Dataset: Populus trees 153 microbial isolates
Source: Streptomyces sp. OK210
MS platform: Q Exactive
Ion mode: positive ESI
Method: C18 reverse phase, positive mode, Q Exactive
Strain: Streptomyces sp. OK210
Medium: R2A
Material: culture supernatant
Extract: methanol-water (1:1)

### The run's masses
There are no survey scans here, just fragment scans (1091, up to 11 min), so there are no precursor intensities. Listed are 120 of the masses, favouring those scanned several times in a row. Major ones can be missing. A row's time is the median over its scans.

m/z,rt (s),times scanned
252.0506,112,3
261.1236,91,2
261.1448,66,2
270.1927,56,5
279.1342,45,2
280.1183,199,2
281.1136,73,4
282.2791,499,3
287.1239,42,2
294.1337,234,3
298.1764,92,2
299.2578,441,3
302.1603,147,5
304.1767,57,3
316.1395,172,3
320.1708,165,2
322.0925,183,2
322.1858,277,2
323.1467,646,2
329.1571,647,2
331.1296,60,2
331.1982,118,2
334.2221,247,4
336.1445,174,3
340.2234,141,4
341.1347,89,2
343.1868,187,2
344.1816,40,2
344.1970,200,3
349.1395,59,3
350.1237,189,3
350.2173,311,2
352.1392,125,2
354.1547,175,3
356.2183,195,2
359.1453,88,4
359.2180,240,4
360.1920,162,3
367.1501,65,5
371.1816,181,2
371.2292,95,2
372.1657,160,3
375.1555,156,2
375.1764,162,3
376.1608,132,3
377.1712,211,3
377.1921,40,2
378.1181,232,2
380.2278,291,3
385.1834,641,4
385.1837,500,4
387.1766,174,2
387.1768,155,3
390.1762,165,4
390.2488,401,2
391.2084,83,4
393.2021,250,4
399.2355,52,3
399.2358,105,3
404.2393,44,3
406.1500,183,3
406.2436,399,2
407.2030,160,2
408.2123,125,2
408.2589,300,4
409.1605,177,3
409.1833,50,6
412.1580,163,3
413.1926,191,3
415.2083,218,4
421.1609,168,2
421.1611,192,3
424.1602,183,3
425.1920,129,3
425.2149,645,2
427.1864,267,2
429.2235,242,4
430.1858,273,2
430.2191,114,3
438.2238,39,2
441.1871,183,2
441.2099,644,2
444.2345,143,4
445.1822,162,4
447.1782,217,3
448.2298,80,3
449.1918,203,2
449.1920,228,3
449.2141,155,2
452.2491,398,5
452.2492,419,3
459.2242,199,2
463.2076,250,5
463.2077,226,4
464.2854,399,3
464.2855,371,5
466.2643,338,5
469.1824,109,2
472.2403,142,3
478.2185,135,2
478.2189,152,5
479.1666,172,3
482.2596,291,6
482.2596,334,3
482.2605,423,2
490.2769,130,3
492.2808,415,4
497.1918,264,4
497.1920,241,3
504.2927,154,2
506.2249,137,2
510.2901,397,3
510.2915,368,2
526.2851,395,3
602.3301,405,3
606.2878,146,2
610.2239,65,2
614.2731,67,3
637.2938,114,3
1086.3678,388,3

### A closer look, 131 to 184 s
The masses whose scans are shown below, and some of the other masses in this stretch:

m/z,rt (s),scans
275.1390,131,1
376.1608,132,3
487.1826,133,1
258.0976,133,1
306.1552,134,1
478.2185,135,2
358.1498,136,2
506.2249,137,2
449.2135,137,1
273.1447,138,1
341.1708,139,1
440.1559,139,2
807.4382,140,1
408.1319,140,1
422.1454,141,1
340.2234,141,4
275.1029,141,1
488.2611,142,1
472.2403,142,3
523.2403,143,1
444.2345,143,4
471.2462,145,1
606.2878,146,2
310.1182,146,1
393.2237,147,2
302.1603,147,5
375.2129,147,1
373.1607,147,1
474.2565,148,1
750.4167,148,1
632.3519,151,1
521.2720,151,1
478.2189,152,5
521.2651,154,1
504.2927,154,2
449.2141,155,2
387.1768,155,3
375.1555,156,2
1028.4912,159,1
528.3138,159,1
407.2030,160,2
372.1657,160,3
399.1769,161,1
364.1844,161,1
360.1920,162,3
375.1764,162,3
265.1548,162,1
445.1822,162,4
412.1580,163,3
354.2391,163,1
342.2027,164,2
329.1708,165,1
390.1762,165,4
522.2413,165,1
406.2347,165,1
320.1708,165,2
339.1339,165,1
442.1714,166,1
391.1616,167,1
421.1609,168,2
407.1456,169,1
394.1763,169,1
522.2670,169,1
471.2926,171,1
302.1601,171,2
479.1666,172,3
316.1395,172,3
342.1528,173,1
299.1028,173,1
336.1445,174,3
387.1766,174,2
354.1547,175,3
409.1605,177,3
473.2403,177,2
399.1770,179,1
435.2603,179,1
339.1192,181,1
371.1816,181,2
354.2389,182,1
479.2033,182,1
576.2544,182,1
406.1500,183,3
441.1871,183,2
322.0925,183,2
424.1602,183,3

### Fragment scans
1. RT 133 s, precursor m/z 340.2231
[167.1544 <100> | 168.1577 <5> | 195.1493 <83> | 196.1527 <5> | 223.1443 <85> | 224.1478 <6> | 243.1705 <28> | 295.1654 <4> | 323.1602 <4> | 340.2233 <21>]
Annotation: Tentative composition C17H30N3O4+.
Assigned peaks: 340.2233 C17H30N3O4+ (precursor) | 295.1654 C15H23N2O4+ (C2H7N lost) | 243.1705 C12H23N2O3+ (C5H7NO lost) | 223.1443 C12H19N2O2+ | 195.1493 C11H19N2O+ | 167.1544 C10H19N2+

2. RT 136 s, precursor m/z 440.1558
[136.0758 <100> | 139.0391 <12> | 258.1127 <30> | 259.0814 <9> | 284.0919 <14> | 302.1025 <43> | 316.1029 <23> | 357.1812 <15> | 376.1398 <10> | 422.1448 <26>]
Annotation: Likely formula C20H25NO10 ([M+H]+, ion C20H26NO10+).
Assigned peaks: 422.1448 C20H24NO9+ (H2O lost) | 376.1398 C19H22NO7+ (CH2O2 + H2O lost) | 316.1029 C13H18NO8+ | 302.1025 C16H16NO5+ | 259.0814 C11H15O7+ | 258.1127 C15H16NO3+ | 139.0391 C7H7O3+ | 136.0758 C8H10NO+

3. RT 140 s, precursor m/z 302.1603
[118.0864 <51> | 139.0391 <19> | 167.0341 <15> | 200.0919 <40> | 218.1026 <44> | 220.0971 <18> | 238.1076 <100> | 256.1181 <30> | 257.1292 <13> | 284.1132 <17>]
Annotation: Tentative composition C14H24NO6+. A better scan would help confirm this.
Assigned peaks: 256.1181 C12H18NO5+ (C2H6O lost) | 238.1076 C12H16NO4+ | 220.0971 C12H14NO3+ | 218.1026 C9H16NO5+ (C5H8O lost) | 200.0919 C9H14NO4+ | 139.0391 C7H7O3+ | 118.0864 C5H12NO2+

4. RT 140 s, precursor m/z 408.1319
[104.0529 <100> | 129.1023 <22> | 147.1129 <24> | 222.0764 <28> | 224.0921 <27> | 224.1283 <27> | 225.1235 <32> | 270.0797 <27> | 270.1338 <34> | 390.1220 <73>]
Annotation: Reads as calcium adduct ion (CaC16H24N4O6+).

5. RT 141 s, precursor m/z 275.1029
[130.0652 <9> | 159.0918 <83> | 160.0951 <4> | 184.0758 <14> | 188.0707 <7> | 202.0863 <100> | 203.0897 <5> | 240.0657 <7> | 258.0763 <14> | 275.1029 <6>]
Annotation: Likely formula C14H14N2O4 ([M+H]+, ion C14H15N2O4+).
Assigned peaks: 275.1029 C14H15N2O4+ (precursor) | 258.0763 C14H12NO4+ (NH3 lost) | 240.0657 C14H10NO3+ (H2O + NH3 lost) | 202.0863 C12H12NO2+ (C2H3NO2 lost) | 188.0707 C11H10NO2+ (C3H5NO2 lost) | 184.0758 C12H10NO+ (C2H5NO3 lost) | 159.0918 C10H11N2+ | 130.0652 C9H8N+
Possible structures for C14H14N2O4 [M+H]+ (probability): CC1(C(=O)O)NC(C(=O)O)Cc2c1[nH]c1ccccc21, p=31% | O=C(O)CC1NC(C(=O)O)Cc2c1[nH]c1ccccc21 (in silico), p=9% | 3-(1H-indol-3-yl)-2-(2-oxopropanoylamino)propanoic acid, CC(=O)C(=O)NC(Cc1c[nH]c2ccccc12)C(=O)O (in silico), p=3% | not listed, p=57%

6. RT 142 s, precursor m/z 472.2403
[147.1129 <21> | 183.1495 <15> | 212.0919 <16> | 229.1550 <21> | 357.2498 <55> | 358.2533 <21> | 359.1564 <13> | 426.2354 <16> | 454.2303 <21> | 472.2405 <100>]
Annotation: Likely formula C20H33N5O8 ([M+H]+, ion C20H34N5O8+).
Assigned peaks: 472.2405 C20H34N5O8+ (precursor) | 454.2303 C20H32N5O7+ (H2O lost) | 426.2354 C19H32N5O6+ (CH2O2 lost) | 359.1564 C14H23N4O7+ | 357.2498 C17H33N4O4+ | 229.1550 C11H21N2O3+ | 212.0919 C10H14NO4+ | 183.1495 C10H19N2O+ | 147.1129 C6H15N2O2+

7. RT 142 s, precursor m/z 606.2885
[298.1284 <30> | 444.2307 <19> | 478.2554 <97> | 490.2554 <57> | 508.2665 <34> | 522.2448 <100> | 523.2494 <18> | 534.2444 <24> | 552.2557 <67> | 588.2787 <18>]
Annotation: Precursor loses H2O to 588.2787, 3 H2O to 552.2557. Formula: undetermined. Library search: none.

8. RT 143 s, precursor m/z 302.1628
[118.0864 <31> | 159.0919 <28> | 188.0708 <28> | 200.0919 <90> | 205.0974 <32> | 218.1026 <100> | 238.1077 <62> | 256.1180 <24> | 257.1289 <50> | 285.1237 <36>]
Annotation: Small ions: 159.0919 C10H11N2+, 118.0864 C5H12NO2+. Formula: undetermined. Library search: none.

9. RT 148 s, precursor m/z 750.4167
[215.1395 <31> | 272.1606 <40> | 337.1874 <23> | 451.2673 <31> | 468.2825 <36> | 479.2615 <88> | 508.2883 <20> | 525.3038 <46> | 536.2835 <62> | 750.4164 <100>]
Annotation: Formula: undetermined. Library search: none.

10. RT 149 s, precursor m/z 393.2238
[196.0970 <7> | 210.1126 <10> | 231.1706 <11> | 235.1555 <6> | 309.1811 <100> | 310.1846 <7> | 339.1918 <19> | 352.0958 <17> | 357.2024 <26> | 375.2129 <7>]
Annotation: Tentative composition C17H33N2O8+.
Assigned peaks: 375.2129 C17H31N2O7+ (H2O lost) | 357.2024 C17H29N2O6+ (2 H2O lost) | 339.1918 C17H27N2O5+ (3 H2O lost) | 309.1811 C16H25N2O4+ | 231.1706 C11H23N2O3+ | 210.1126 C11H16NO3+ | 196.0970 C10H14NO3+

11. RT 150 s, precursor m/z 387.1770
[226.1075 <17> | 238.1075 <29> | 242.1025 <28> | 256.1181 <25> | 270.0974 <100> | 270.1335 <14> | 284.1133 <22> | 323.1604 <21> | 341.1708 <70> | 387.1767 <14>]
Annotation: Tentative composition C17H27N2O8+.
Assigned peaks: 387.1767 C17H27N2O8+ (precursor) | 341.1708 C16H25N2O6+ (CH2O2 lost) | 323.1604 C16H23N2O5+ (CH2O2 + H2O lost) | 284.1133 C13H18NO6+ | 270.1335 C13H20NO5+ | 270.0974 C12H16NO6+ | 256.1181 C12H18NO5+ | 242.1025 C11H16NO5+ | 238.1075 C12H16NO4+ | 226.1075 C11H16NO4+

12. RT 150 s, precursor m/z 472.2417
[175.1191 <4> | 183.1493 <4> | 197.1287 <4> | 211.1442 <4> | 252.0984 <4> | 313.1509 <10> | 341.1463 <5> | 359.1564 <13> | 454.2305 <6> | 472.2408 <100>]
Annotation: Tentative composition C20H34N5O8+. A better scan would help confirm this.
Assigned peaks: 472.2408 C20H34N5O8+ (precursor) | 454.2305 C20H32N5O7+ (H2O lost) | 359.1564 C14H23N4O7+ | 341.1463 C14H21N4O6+ | 313.1509 C13H21N4O5+ | 252.0984 C11H14N3O4+ | 211.1442 C11H19N2O2+ | 197.1287 C10H17N2O2+ | 183.1493 C10H19N2O+ | 175.1191 C6H15N4O2+

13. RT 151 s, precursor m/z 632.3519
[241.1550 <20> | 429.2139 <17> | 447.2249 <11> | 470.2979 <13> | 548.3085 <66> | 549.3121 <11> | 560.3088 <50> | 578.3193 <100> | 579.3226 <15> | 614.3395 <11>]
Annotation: Precursor loses 3 H2O to 578.3193, C6H10O5 to 470.2979. Formula: undetermined. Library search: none.

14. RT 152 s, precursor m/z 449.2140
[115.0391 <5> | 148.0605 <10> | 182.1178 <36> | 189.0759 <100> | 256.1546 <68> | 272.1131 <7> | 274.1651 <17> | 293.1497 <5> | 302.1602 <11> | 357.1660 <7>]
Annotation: Tentative composition C19H33N2O10+.
Assigned peaks: 357.1660 C16H25N2O7+ (C3H8O3 lost) | 302.1602 C14H24NO6+ | 274.1651 C13H24NO5+ | 272.1131 C12H18NO6+ | 256.1546 C13H22NO4+ | 189.0759 C8H13O5+ | 182.1178 C10H16NO2+ | 148.0605 C5H10NO4+ | 115.0391 C5H7O3+

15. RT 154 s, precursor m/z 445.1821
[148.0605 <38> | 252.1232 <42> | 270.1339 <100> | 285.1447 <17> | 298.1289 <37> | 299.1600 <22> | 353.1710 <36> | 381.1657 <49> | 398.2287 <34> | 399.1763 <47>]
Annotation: Likely formula C19H28N2O10 ([M+H]+, ion C19H29N2O10+). Class: Carboxylic acids and derivatives.
Assigned peaks: 399.1763 C18H27N2O8+ (CH2O2 lost) | 381.1657 C18H25N2O7+ (CH2O2 + H2O lost) | 353.1710 C17H25N2O6+ (C2H4O4 lost) | 299.1600 C14H23N2O5+ | 298.1289 C14H20NO6+ | 285.1447 C13H21N2O5+ | 270.1339 C13H20NO5+ | 252.1232 C13H18NO4+ | 148.0605 C5H10NO4+

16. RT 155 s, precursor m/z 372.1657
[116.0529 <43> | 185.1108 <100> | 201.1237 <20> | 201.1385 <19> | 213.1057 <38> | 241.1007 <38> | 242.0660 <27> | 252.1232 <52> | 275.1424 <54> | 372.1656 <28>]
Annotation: Composition C17H26NO8+; not identified further. A better scan would help confirm this. Much of the strong signal is not assigned to this ion.

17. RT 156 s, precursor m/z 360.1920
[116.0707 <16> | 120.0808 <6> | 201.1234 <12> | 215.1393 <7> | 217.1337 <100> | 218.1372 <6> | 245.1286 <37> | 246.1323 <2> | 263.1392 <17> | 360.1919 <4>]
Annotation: [M+H]+ of C19H25N3O4; probably Pro-Phe-Pro, O=C(NC(Cc1ccccc1)C(=O)N1CCCC1C(=O)O)C1CCCN1 or a near isomer.
Assigned peaks: 360.1919 C19H26N3O4+ (precursor) | 263.1392 C14H19N2O3+ (C5H7NO lost) | 245.1286 C14H17N2O2+ | 217.1337 C13H17N2O+ | 215.1393 C10H19N2O3+ | 201.1234 C9H17N2O3+ | 120.0808 C8H10N+ | 116.0707 C5H10NO2+

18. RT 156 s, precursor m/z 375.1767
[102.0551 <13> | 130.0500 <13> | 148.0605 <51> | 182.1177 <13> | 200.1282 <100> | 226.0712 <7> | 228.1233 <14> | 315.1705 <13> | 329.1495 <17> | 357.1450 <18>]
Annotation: Likely formula C16H26N2O8 ([M+H]+, ion C16H27N2O8+).
Assigned peaks: 228.1233 C11H18NO4+ | 226.0712 C10H12NO5+ | 200.1282 C10H18NO3+ | 182.1177 C10H16NO2+ | 148.0605 C5H10NO4+ | 130.0500 C5H8NO3+ | 102.0551 C4H8NO2+

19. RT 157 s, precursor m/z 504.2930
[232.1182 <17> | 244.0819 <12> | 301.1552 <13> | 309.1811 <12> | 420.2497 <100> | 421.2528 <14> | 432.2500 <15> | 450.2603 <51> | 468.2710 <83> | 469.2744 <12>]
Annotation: Precursor loses 2 H2O to 468.2710, 3 H2O to 450.2603. Formula: undetermined. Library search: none.

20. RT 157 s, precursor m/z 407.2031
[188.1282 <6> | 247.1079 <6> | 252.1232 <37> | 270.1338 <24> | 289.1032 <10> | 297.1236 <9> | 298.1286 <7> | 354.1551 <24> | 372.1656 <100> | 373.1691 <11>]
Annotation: Tentative composition C17H31N2O9+. Another ion of the same compound would help confirm this.
Assigned peaks: 372.1656 C17H26NO8+ (H2O + NH3 lost) | 354.1551 C17H24NO7+ (2 H2O + NH3 lost) | 298.1286 C14H20NO6+ | 289.1032 C11H17N2O7+ | 270.1338 C13H20NO5+ | 188.1282 C9H18NO3+

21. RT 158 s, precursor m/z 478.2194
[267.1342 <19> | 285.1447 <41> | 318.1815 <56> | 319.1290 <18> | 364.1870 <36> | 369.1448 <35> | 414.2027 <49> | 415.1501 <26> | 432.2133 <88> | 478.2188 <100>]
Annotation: Likely formula C23H31N3O8 ([M+H]+, ion C23H32N3O8+).
Assigned peaks: 478.2188 C23H32N3O8+ (precursor) | 432.2133 C22H30N3O6+ (CH2O2 lost) | 415.1501 C21H23N2O7+ | 414.2027 C22H28N3O5+ (CH2O2 + H2O lost) | 369.1448 C20H21N2O5+ | 364.1870 C18H26N3O5+ | 319.1290 C16H19N2O5+ | 318.1815 C17H24N3O3+ | 285.1447 C13H21N2O5+ | 267.1342 C13H19N2O4+

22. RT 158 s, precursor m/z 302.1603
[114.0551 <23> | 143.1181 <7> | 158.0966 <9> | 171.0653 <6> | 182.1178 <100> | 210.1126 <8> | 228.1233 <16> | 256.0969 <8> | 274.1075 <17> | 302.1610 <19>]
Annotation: Tentative composition C14H24NO6+.
Assigned peaks: 302.1610 C14H24NO6+ (precursor) | 228.1233 C11H18NO4+ (C3H6O2 lost) | 210.1126 C11H16NO3+ (C3H8O3 lost) | 182.1178 C10H16NO2+ | 171.0653 C8H11O4+ | 158.0966 C11H12N+ | 114.0551 C5H8NO2+

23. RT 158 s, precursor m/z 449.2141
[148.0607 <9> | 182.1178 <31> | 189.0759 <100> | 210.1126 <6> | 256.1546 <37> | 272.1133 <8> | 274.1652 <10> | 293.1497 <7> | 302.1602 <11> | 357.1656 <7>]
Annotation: Tentative composition C19H33N2O10+. A better scan would help confirm this.
Assigned peaks: 357.1656 C16H25N2O7+ (C3H8O3 lost) | 302.1602 C14H24NO6+ | 274.1652 C13H24NO5+ | 272.1133 C12H18NO6+ | 256.1546 C13H22NO4+ | 210.1126 C11H16NO3+ | 189.0759 C8H13O5+ | 182.1178 C10H16NO2+ | 148.0607 C5H10NO4+

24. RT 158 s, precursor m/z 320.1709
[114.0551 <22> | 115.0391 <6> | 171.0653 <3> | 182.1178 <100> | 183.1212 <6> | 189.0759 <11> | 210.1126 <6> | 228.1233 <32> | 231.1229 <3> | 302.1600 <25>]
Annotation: Likely formula C14H25NO7 ([M+H]+, ion C14H26NO7+).
Assigned peaks: 302.1600 C14H24NO6+ (H2O lost) | 228.1233 C11H18NO4+ (C3H8O3 lost) | 210.1126 C11H16NO3+ | 189.0759 C8H13O5+ | 182.1178 C10H16NO2+ | 115.0391 C5H7O3+ | 114.0551 C5H8NO2+

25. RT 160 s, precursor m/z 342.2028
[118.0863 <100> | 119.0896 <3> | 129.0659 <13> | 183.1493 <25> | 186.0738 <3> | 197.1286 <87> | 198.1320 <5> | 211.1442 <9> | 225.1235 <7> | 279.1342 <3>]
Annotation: Tentative composition C16H28N3O5+.
Assigned peaks: 225.1235 C11H17N2O3+ | 211.1442 C11H19N2O2+ | 197.1286 C10H17N2O2+ | 183.1493 C10H19N2O+ | 129.0659 C5H9N2O2+ | 118.0863 C5H12NO2+

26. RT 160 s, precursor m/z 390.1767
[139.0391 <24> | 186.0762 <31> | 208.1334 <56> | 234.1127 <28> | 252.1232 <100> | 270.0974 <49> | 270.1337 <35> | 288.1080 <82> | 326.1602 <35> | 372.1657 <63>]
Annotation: Likely formula C17H27NO9 ([M+H]+, ion C17H28NO9+). Class: Carboxylic acids and derivatives.
Assigned peaks: 372.1657 C17H26NO8+ (H2O lost) | 326.1602 C16H24NO6+ (CH2O2 + H2O lost) | 288.1080 C12H18NO7+ | 270.1337 C13H20NO5+ | 270.0974 C12H16NO6+ | 252.1232 C13H18NO4+ | 208.1334 C12H18NO2+ | 186.0762 C8H12NO4+ | 139.0391 C7H7O3+

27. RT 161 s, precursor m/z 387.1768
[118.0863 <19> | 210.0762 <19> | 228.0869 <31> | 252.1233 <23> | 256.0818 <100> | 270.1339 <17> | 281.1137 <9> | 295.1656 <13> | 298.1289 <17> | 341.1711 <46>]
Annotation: Likely formula C17H26N2O8 ([M+H]+, ion C17H27N2O8+).
Assigned peaks: 341.1711 C16H25N2O6+ (CH2O2 lost) | 298.1289 C14H20NO6+ (C3H7NO2 lost) | 295.1656 C15H23N2O4+ (C2H4O4 lost) | 281.1137 C13H17N2O5+ | 270.1339 C13H20NO5+ | 256.0818 C11H14NO6+ | 252.1233 C13H18NO4+ | 228.0869 C10H14NO5+ | 210.0762 C10H12NO4+ | 118.0863 C5H12NO2+

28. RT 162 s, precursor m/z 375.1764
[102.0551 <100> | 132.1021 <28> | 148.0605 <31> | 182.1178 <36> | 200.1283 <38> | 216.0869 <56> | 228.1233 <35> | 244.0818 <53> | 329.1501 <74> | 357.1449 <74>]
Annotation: Likely formula C16H26N2O8 ([M+H]+, ion C16H27N2O8+).
Assigned peaks: 244.0818 C10H14NO6+ | 228.1233 C11H18NO4+ | 216.0869 C9H14NO5+ | 200.1283 C10H18NO3+ | 182.1178 C10H16NO2+ | 148.0605 C5H10NO4+ | 132.1021 C6H14NO2+ | 102.0551 C4H8NO2+

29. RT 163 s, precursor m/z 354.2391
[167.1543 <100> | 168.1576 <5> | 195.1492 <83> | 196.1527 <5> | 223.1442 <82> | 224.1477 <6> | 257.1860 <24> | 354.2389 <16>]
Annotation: Likely formula C18H31N3O4 ([M+H]+, ion C18H32N3O4+).
Assigned peaks: 354.2389 C18H32N3O4+ (precursor) | 257.1860 C13H25N2O3+ (C5H7NO lost) | 223.1442 C12H19N2O2+ | 195.1492 C11H19N2O+ | 167.1543 C10H19N2+

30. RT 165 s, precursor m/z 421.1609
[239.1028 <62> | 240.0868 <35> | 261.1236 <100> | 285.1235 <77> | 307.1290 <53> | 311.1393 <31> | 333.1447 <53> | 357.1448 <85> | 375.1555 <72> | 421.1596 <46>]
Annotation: Likely formula C20H24N2O8 ([M+H]+, ion C20H25N2O8+). Class: Carboxylic acids and derivatives.
Assigned peaks: 421.1596 C20H25N2O8+ (precursor) | 375.1555 C19H23N2O6+ (CH2O2 lost) | 357.1448 C19H21N2O5+ (CH2O2 + H2O lost) | 333.1447 C17H21N2O5+ (C3H4O3 lost) | 311.1393 C18H19N2O3+ | 307.1290 C15H19N2O5+ | 285.1235 C16H17N2O3+ | 261.1236 C14H17N2O3+ | 240.0868 C11H14NO5+ | 239.1028 C11H15N2O4+

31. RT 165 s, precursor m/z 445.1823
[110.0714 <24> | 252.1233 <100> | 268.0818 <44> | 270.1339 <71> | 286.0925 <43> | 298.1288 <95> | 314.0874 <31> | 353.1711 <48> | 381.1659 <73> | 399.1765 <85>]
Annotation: Likely formula C19H28N2O10 ([M+H]+, ion C19H29N2O10+).
Assigned peaks: 399.1765 C18H27N2O8+ (CH2O2 lost) | 381.1659 C18H25N2O7+ (CH2O2 + H2O lost) | 353.1711 C17H25N2O6+ (C2H4O4 lost) | 314.0874 C13H16NO8+ | 298.1288 C14H20NO6+ | 286.0925 C12H16NO7+ | 270.1339 C13H20NO5+ | 268.0818 C12H14NO6+ | 252.1233 C13H18NO4+

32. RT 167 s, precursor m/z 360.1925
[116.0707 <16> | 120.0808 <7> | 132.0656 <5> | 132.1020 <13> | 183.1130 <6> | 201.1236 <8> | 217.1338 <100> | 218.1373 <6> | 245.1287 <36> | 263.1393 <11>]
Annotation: Likely formula C19H25N3O4 ([M+H]+, ion C19H26N3O4+).
Assigned peaks: 263.1393 C14H19N2O3+ (C5H7NO lost) | 245.1287 C14H17N2O2+ | 217.1338 C13H17N2O+ | 201.1236 C9H17N2O3+ | 183.1130 C9H15N2O2+ | 132.1020 C6H14NO2+ | 132.0656 C5H10NO3+ | 120.0808 C8H10N+ | 116.0707 C5H10NO2+
Possible structures for C19H25N3O4 [M+H]+ (probability): Pro-Phe-Pro, O=C(NC(Cc1ccccc1)C(=O)N1CCCC1C(=O)O)C1CCCN1, p=46% | Phe-Pro-Pro, NC(Cc1ccccc1)C(=O)N1CCCC1C(=O)N1CCCC1C(=O)O, p=19% | not listed, p=35%

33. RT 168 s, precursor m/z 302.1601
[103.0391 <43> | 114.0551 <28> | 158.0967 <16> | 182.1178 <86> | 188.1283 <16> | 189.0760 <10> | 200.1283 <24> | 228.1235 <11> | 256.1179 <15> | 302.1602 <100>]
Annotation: Composition C14H24NO6+; not identified further.
Assigned peaks: 302.1602 C14H24NO6+ (precursor) | 256.1179 C12H18NO5+ (C2H6O lost) | 228.1235 C11H18NO4+ (C3H6O2 lost) | 200.1283 C10H18NO3+ | 189.0760 C8H13O5+ | 188.1283 C9H18NO3+ | 182.1178 C10H16NO2+ | 158.0967 C11H12N+ | 114.0551 C5H8NO2+ | 103.0391 C4H7O3+

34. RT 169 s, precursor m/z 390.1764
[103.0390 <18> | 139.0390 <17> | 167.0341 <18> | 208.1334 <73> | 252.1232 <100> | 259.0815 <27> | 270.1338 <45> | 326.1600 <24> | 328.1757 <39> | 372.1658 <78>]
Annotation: Composition C17H28NO9+; not identified further.
Assigned peaks: 372.1658 C17H26NO8+ (H2O lost) | 328.1757 C16H26NO6+ (CH2O3 lost) | 326.1600 C16H24NO6+ (CH2O2 + H2O lost) | 270.1338 C13H20NO5+ | 259.0815 C11H15O7+ | 252.1232 C13H18NO4+ | 208.1334 C12H18NO2+ | 167.0341 C8H7O4+ | 139.0390 C7H7O3+ | 103.0390 C4H7O3+

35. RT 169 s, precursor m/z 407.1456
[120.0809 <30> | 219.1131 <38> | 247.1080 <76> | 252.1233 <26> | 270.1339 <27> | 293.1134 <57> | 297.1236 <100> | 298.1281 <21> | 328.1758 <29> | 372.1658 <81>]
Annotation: Likely formula C19H22N2O8 ([M+H]+, ion C19H23N2O8+).
Assigned peaks: 297.1236 C17H17N2O3+ | 293.1134 C14H17N2O5+ | 270.1339 C13H20NO5+ | 252.1233 C13H18NO4+ | 247.1080 C13H15N2O3+ | 219.1131 C12H15N2O2+ | 120.0809 C8H10N+

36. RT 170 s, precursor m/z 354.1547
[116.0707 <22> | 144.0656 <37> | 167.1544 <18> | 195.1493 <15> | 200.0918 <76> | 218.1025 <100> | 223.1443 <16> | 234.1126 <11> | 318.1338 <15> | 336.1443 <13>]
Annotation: Likely formula C17H23NO7 ([M+H]+, ion C17H24NO7+).
Assigned peaks: 336.1443 C17H22NO6+ (H2O lost) | 318.1338 C17H20NO5+ (2 H2O lost) | 234.1126 C13H16NO3+ | 218.1025 C9H16NO5+ | 200.0918 C9H14NO4+ | 144.0656 C6H10NO3+ | 116.0707 C5H10NO2+

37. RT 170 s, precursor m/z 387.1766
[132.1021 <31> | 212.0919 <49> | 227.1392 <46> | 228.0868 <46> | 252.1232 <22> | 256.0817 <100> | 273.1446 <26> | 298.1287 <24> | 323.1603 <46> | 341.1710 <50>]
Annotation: Likely formula C17H26N2O8 ([M+H]+, ion C17H27N2O8+).
Assigned peaks: 341.1710 C16H25N2O6+ (CH2O2 lost) | 323.1603 C16H23N2O5+ (CH2O2 + H2O lost) | 298.1287 C14H20NO6+ (C3H7NO2 lost) | 273.1446 C12H21N2O5+ | 256.0817 C11H14NO6+ | 252.1232 C13H18NO4+ | 228.0868 C10H14NO5+ | 227.1392 C11H19N2O3+ | 212.0919 C10H14NO4+ | 132.1021 C6H14NO2+

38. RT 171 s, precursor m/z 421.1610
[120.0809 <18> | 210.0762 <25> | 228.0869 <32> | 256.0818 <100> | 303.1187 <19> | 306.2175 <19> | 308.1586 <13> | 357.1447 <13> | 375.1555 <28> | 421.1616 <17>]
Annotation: Likely formula C20H24N2O8 ([M+H]+, ion C20H25N2O8+).
Assigned peaks: 421.1616 C20H25N2O8+ (precursor) | 375.1555 C19H23N2O6+ (CH2O2 lost) | 357.1447 C19H21N2O5+ (CH2O2 + H2O lost) | 303.1187 C12H19N2O7+ | 256.0818 C11H14NO6+ | 228.0869 C10H14NO5+ | 210.0762 C10H12NO4+ | 120.0809 C8H10N+

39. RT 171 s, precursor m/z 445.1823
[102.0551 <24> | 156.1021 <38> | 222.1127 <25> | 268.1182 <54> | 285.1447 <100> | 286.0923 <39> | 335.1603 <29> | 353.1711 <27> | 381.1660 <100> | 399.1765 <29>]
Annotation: Likely formula C19H28N2O10 ([M+H]+, ion C19H29N2O10+).
Assigned peaks: 399.1765 C18H27N2O8+ (CH2O2 lost) | 381.1660 C18H25N2O7+ (CH2O2 + H2O lost) | 353.1711 C17H25N2O6+ (C2H4O4 lost) | 335.1603 C17H23N2O5+ | 286.0923 C12H16NO7+ | 285.1447 C13H21N2O5+ | 268.1182 C13H18NO5+ | 222.1127 C12H16NO3+ | 156.1021 C8H14NO2+ | 102.0551 C4H8NO2+

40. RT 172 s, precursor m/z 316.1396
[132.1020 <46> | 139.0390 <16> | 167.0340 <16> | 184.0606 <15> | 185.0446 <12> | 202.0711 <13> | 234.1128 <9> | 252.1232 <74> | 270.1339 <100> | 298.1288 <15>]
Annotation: Likely formula C14H21NO7 ([M+H]+, ion C14H22NO7+).
Assigned peaks: 298.1288 C14H20NO6+ (H2O lost) | 270.1339 C13H20NO5+ (CH2O2 lost) | 252.1232 C13H18NO4+ (CH2O2 + H2O lost) | 234.1128 C13H16NO3+ | 202.0711 C8H12NO5+ | 185.0446 C8H9O5+ | 184.0606 C8H10NO4+ | 167.0340 C8H7O4+ | 139.0390 C7H7O3+ | 132.1020 C6H14NO2+

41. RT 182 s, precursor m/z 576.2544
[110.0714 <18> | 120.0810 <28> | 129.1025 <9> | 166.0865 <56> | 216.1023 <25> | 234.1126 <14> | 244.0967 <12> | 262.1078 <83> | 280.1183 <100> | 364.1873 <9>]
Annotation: Tentative composition C28H38N3O10+.
Assigned peaks: 364.1873 C18H26N3O5+ | 280.1183 C14H18NO5+ | 262.1078 C14H16NO4+ | 244.0967 C14H14NO3+ | 234.1126 C13H16NO3+ | 216.1023 C13H14NO2+ | 166.0865 C9H12NO2+ | 129.1025 C6H13N2O+ | 120.0810 C8H10N+ | 110.0714 C5H8N3+

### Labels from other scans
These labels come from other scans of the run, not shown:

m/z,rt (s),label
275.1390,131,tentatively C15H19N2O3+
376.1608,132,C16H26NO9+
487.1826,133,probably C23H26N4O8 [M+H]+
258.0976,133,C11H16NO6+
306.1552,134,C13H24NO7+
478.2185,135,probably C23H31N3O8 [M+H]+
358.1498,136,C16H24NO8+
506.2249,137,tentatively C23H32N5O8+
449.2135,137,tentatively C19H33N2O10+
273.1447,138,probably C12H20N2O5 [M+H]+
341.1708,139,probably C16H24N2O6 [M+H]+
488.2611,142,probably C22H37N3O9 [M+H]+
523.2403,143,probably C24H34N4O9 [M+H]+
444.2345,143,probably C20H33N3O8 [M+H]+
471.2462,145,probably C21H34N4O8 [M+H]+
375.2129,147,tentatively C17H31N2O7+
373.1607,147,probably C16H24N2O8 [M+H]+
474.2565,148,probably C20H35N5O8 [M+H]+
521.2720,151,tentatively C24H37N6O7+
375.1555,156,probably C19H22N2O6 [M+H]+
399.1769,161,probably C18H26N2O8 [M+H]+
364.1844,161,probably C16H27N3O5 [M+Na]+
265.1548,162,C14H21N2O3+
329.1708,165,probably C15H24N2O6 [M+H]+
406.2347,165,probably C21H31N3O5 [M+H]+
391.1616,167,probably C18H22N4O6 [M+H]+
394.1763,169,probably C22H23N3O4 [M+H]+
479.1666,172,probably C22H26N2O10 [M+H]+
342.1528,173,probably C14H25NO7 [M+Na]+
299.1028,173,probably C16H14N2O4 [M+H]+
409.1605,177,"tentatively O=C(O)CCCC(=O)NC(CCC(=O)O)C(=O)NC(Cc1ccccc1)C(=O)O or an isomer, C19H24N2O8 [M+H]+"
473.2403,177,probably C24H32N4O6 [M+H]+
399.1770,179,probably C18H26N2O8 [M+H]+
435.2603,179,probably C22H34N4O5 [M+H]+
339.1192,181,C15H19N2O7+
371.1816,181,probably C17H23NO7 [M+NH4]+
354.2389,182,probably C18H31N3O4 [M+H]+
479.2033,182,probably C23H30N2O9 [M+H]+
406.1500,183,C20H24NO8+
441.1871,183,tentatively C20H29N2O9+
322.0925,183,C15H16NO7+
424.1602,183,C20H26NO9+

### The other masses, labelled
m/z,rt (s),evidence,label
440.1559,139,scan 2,probably C20H25NO10 [M+H]+
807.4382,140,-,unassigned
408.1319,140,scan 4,probably a calcium adduct ion
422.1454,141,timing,probably [M+H-H2O]+ of the molecule that gives 440.1559 (C20H25NO10)
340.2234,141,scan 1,tentatively C17H30N3O4+
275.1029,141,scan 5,probably C14H14N2O4 [M+H]+
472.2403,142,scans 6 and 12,probably C20H33N5O8 [M+H]+
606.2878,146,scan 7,unassigned
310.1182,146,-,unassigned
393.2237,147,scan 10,tentatively C17H33N2O8+
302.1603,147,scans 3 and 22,tentatively C14H24NO6+
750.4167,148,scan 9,unassigned
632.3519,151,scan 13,unassigned
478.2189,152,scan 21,probably C23H31N3O8 [M+H]+
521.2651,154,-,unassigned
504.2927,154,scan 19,unassigned
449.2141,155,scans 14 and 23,tentatively C19H33N2O10+
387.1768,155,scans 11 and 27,probably C17H26N2O8 [M+H]+
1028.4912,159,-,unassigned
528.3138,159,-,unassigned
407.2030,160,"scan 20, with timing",probably [M+NH4]+ of the molecule that gives 390.1762 (C17H27NO9)
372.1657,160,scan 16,probably C17H26NO8+ (the spectrum may be mixed)
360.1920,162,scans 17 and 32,"likely Pro-Phe-Pro or an isomer, C19H25N3O4 [M+H]+"
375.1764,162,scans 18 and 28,probably C16H26N2O8 [M+H]+
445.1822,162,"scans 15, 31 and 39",probably C19H28N2O10 [M+H]+
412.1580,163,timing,probably [M+Na]+ of the molecule that gives 390.1762 (C17H27NO9)
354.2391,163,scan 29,probably C18H31N3O4 [M+H]+
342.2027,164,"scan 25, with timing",probably [M+H]+ of the molecule that gives 364.1844 (C16H27N3O5)
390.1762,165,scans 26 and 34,probably C17H27NO9 [M+H]+
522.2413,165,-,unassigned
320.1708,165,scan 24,probably C14H25NO7 [M+H]+
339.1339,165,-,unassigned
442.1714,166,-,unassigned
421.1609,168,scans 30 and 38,probably C20H24N2O8 [M+H]+
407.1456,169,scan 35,probably C19H22N2O8 [M+H]+
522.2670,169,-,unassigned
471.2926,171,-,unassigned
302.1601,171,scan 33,C14H24NO6+
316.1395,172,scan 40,probably C14H21NO7 [M+H]+
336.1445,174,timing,probably [M+H-H2O]+ of the molecule that gives 354.1547 (C17H23NO7)
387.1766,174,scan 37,probably C17H26N2O8 [M+H]+
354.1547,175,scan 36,probably C17H23NO7 [M+H]+
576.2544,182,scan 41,tentatively C28H38N3O10+

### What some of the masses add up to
- At 139 s, 2 masses probably come from one molecule, C20H25NO10: 440.1559 [M+H]+ and 422.1454 [M+H-H2O]+.
- At 161 s, 2 masses probably come from one molecule, C16H27N3O5: 364.1844 [M+Na]+ and 342.2027 [M+H]+.
- At 165 s, 3 masses probably come from one molecule, C17H27NO9: 390.1762 [M+H]+, 412.1580 [M+Na]+ and 407.2030 [M+NH4]+.
- At 175 s, 2 masses probably come from one molecule, C17H23NO7: 354.1547 [M+H]+ and 336.1445 [M+H-H2O]+.